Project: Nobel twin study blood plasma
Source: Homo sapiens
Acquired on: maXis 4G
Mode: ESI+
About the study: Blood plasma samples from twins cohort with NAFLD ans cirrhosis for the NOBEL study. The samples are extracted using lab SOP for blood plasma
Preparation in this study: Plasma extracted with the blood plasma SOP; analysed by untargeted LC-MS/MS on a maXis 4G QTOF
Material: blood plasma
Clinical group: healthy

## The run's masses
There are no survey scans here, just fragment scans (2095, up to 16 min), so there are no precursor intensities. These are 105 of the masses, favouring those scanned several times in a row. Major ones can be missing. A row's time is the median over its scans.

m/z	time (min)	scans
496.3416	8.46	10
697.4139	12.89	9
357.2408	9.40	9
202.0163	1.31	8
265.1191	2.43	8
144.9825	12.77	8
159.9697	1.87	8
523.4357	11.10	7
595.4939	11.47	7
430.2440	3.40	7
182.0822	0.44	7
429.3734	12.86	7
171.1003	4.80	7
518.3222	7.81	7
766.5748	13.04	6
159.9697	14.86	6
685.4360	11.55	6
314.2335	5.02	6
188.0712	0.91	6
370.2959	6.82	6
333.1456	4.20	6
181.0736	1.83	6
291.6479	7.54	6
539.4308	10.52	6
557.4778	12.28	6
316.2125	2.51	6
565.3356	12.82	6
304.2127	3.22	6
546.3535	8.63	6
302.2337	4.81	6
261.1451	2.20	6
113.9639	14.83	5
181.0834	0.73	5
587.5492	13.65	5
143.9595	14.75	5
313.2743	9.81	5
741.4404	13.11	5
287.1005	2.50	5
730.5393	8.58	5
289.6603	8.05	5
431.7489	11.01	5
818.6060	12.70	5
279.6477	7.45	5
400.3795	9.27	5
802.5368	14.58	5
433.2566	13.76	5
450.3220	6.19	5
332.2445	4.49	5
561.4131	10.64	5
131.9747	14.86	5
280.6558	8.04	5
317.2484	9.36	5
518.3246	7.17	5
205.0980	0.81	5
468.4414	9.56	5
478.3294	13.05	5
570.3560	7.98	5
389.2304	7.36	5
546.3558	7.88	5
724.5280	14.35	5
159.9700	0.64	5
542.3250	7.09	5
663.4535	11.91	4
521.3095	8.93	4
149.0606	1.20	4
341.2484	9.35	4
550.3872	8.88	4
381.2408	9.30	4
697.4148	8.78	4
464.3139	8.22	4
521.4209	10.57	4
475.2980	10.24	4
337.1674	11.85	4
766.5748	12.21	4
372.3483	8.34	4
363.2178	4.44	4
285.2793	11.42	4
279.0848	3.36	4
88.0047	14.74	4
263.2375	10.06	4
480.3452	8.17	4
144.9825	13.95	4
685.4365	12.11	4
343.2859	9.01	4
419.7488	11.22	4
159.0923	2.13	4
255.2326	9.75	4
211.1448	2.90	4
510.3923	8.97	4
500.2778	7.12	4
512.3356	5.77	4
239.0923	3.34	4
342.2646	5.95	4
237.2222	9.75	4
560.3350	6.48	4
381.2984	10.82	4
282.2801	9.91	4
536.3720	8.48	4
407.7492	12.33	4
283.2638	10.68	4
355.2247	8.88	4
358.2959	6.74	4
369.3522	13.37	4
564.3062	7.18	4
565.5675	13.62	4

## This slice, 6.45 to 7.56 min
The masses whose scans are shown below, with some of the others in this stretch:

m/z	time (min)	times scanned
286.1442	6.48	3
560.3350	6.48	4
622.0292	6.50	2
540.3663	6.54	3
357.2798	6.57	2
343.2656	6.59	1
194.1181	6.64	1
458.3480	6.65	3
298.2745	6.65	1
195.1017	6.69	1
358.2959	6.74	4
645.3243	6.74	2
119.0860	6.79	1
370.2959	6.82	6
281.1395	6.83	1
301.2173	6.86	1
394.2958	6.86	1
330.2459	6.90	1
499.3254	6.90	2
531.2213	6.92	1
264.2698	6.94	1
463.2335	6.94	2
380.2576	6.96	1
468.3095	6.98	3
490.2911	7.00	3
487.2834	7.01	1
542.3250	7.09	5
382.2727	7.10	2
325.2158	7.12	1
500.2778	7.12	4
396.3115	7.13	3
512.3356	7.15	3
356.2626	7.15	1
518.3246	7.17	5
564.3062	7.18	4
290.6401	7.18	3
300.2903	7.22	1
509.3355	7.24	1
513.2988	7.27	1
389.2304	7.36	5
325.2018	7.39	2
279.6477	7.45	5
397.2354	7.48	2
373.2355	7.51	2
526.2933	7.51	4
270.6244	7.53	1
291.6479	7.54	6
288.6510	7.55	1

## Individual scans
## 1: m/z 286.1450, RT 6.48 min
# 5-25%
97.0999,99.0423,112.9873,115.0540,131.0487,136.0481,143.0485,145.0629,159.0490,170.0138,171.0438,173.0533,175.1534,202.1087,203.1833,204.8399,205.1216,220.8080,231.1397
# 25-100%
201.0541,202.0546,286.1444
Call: The ion is C17H20NO3+.

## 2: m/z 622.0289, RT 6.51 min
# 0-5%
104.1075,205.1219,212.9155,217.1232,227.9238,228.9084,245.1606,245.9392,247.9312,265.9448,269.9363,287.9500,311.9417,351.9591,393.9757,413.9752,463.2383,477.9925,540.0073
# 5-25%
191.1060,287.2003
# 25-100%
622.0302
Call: Small ions: 104.1075 C5H14NO+. Commonly read as 104.1075 (choline), though other structures fit. No confident formula. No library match.

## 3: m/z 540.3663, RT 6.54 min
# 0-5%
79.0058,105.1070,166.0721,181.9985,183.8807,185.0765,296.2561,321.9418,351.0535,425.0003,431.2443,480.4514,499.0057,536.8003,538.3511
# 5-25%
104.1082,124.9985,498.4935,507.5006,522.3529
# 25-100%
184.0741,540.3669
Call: Ion formula probably C26H55NO8P+.
Peak formulas, by exact mass:
540.3669 C26H55NO8P+ precursor
184.0741 C5H15NO4P+
166.0721 C5H12NO5+
104.1082 C5H14NO+

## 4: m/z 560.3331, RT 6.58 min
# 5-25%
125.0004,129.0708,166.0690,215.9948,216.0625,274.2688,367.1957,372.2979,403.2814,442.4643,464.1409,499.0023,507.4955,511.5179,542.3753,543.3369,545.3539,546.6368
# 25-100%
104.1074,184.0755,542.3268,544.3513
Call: Tentatively the lipid PC 20:3 (C28H50NO8P, [M+H]+).
Peak formulas, by exact mass:
543.3369 C28H50NO7P+•
542.3268 C28H49NO7P+
184.0755 C12H10NO+
129.0708 C10H9+
125.0004 C2H6O4P+
104.1074 C5H14NO+

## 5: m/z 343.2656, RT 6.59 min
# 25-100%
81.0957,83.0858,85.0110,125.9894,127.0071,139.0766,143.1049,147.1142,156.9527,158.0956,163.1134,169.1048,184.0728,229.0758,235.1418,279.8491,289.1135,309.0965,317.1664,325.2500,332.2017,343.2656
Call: Small ions: 163.1134 C11H15O+, 139.0766 C8H11O2+, 83.0858 C6H11+. No confident formula. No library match.

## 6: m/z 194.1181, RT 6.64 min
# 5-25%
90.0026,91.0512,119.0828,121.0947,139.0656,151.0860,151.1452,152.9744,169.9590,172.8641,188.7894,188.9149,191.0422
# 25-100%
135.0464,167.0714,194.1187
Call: Ion formula probably C11H16NO2+. Much of the strong signal is not assigned to this ion.

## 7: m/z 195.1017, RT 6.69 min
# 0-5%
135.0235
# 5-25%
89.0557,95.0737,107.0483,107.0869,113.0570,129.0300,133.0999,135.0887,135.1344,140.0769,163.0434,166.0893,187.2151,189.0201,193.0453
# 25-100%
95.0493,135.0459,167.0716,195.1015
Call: The ion is C11H15O3+.

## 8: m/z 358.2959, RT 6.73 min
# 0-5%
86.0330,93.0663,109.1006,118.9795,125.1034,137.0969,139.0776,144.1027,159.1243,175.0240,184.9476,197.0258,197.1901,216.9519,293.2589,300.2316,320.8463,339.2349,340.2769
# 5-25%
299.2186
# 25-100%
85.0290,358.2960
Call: Ion formula probably C20H40NO4+.
Peak formulas, by exact mass:
358.2960 C20H40NO4+ precursor
197.1901 C13H25O+
144.1027 C7H14NO2+
85.0290 C4H5O2+

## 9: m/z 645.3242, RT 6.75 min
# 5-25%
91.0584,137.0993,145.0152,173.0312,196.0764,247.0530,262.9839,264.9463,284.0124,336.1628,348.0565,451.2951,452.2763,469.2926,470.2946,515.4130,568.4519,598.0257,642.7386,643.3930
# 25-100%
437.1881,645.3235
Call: The ion is C33H50NaO11+. This scan alone may not settle the call.

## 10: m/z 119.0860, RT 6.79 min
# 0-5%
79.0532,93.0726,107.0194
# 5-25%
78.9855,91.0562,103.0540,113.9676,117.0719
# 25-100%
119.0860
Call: The ion is C9H11+.

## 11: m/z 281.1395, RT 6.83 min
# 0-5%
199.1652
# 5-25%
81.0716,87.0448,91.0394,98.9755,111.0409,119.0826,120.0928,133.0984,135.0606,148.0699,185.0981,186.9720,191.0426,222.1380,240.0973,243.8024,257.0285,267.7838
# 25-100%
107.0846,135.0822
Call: The ion is C15H21O5+. This scan alone may not settle the call. Much of the strong signal is not assigned to this ion.

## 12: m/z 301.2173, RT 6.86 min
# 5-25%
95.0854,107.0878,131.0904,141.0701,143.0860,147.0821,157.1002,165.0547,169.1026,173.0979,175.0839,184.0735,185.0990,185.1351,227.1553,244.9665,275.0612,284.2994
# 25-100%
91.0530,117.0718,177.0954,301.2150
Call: Small ions: 169.1026 C13H13+, 143.0860 C11H11+, 141.0701 C11H9+, 95.0854 C7H11+. No confident formula. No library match.

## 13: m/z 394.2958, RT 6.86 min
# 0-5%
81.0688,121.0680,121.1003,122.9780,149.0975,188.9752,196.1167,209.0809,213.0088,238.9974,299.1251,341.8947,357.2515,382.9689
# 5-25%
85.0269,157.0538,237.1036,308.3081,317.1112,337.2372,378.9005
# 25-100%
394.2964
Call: Ion formula probably C23H40NO4+.

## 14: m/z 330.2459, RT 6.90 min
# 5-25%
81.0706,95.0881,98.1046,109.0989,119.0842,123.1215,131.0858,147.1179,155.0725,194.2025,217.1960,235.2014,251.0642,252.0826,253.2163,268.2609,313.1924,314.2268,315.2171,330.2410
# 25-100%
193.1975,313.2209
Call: Ion formula probably C18H36NO2S+. This scan alone may not settle the call.
Peak formulas, by exact mass:
313.2209 C18H33O2S+
253.2163 C16H29O2+
217.1960 C16H25+
147.1179 C11H15+
131.0858 C10H11+
81.0706 C6H9+

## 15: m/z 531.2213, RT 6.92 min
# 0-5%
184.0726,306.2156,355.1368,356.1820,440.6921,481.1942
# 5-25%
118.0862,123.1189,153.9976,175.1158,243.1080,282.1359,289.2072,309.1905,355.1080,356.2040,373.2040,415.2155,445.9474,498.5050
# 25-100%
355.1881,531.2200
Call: Ion formula probably C26H36NaO10+. This scan alone may not settle the call.

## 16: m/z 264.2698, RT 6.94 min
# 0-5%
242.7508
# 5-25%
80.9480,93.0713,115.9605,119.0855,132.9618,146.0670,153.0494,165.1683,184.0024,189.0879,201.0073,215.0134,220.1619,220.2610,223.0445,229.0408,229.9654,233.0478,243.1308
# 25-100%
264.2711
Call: Ion formula probably C18H34N+. This scan alone may not settle the call.

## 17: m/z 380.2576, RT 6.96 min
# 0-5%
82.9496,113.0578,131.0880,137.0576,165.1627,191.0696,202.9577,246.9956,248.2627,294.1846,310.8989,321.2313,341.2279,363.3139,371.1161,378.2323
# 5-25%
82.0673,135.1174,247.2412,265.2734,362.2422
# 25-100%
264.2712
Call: The ion is C18H39NO5P+. Much of the strong signal is not assigned to this ion.

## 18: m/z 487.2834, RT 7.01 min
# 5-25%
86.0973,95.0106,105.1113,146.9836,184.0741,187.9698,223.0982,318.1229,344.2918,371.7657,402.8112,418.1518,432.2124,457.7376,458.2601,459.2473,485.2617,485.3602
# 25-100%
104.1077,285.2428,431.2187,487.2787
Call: Small ions: 104.1077 C5H14NO+, 86.0973 C5H12N+. Commonly read as 104.1077 (choline), though other structures fit. No confident formula. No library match.

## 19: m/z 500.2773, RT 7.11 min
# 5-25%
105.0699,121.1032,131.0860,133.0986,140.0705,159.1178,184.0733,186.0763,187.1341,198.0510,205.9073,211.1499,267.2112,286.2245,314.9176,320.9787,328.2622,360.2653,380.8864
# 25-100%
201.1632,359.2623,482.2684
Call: Ion formula probably C25H43NO7P+.

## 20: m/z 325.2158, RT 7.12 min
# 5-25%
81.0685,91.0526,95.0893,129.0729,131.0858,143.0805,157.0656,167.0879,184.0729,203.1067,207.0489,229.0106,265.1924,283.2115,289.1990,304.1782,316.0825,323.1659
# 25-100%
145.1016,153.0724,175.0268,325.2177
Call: Ion formula probably C22H29O2+. Much of the strong signal is not assigned to this ion.

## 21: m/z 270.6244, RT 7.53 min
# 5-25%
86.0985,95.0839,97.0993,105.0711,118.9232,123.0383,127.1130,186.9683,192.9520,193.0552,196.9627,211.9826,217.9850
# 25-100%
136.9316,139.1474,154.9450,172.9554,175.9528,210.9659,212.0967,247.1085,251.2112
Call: No confident formula. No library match.

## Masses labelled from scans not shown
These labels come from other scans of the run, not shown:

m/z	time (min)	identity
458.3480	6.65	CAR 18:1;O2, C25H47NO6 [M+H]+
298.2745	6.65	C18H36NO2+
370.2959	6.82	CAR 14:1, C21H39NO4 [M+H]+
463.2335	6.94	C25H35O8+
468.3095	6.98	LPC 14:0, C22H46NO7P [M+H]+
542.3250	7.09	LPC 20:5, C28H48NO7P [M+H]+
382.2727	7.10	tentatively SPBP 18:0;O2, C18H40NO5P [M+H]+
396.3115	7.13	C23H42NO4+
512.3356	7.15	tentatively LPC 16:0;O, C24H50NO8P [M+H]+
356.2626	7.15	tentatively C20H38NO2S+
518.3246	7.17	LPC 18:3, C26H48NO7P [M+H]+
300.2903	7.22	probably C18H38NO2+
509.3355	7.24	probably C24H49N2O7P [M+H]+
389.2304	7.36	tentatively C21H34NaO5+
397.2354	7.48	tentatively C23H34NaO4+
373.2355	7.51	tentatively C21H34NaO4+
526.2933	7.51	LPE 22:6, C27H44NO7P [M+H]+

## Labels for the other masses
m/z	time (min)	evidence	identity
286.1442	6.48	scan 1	probably C17H20NO3+
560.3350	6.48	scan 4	tentatively PC 20:3, C28H50NO8P [M+H]+
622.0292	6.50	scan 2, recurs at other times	unlabelled (perhaps background, or a peak's tail)
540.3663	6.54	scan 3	tentatively C26H55NO8P+
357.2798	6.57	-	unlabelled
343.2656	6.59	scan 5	unlabelled
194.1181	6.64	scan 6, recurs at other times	tentatively C11H16NO2+ (the spectrum may be mixed) (perhaps background, or a peak's tail)
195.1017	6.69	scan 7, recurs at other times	probably C11H15O3+ (perhaps background, or a peak's tail)
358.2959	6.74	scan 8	tentatively C20H40NO4+
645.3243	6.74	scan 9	probably C33H50NaO11+
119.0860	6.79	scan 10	probably C9H11+
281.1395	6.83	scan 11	probably C15H21O5+ (the spectrum may be mixed)
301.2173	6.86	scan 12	unlabelled
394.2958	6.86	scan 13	tentatively C23H40NO4+
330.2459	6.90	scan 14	tentatively C18H36NO2S+
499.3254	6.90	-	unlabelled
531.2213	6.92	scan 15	tentatively C26H36NaO10+
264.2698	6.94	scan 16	tentatively C18H34N+
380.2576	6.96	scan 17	probably C18H39NO5P+ (the spectrum may be mixed)
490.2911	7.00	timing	probably [M+Na]+ of the molecule that gives 468.3095 (LPC 14:0)
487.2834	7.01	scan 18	unlabelled
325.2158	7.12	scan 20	tentatively C22H29O2+ (the spectrum may be mixed)
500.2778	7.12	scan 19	tentatively C25H43NO7P+
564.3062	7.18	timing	probably [M+Na]+ of the molecule that gives 542.3250 (LPC 20:5)
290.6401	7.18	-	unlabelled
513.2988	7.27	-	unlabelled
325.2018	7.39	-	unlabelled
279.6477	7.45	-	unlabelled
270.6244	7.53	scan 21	unlabelled
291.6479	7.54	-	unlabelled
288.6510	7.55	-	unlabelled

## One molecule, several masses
- At 6.98 min, 2 masses probably come from one molecule, LPC 14:0 (C22H46NO7P): 468.3095 [M+H]+ and 490.2911 [M+Na]+.
- At 7.09 min, 2 masses probably come from one molecule, LPC 20:5 (C28H48NO7P): 542.3250 [M+H]+ and 564.3062 [M+Na]+.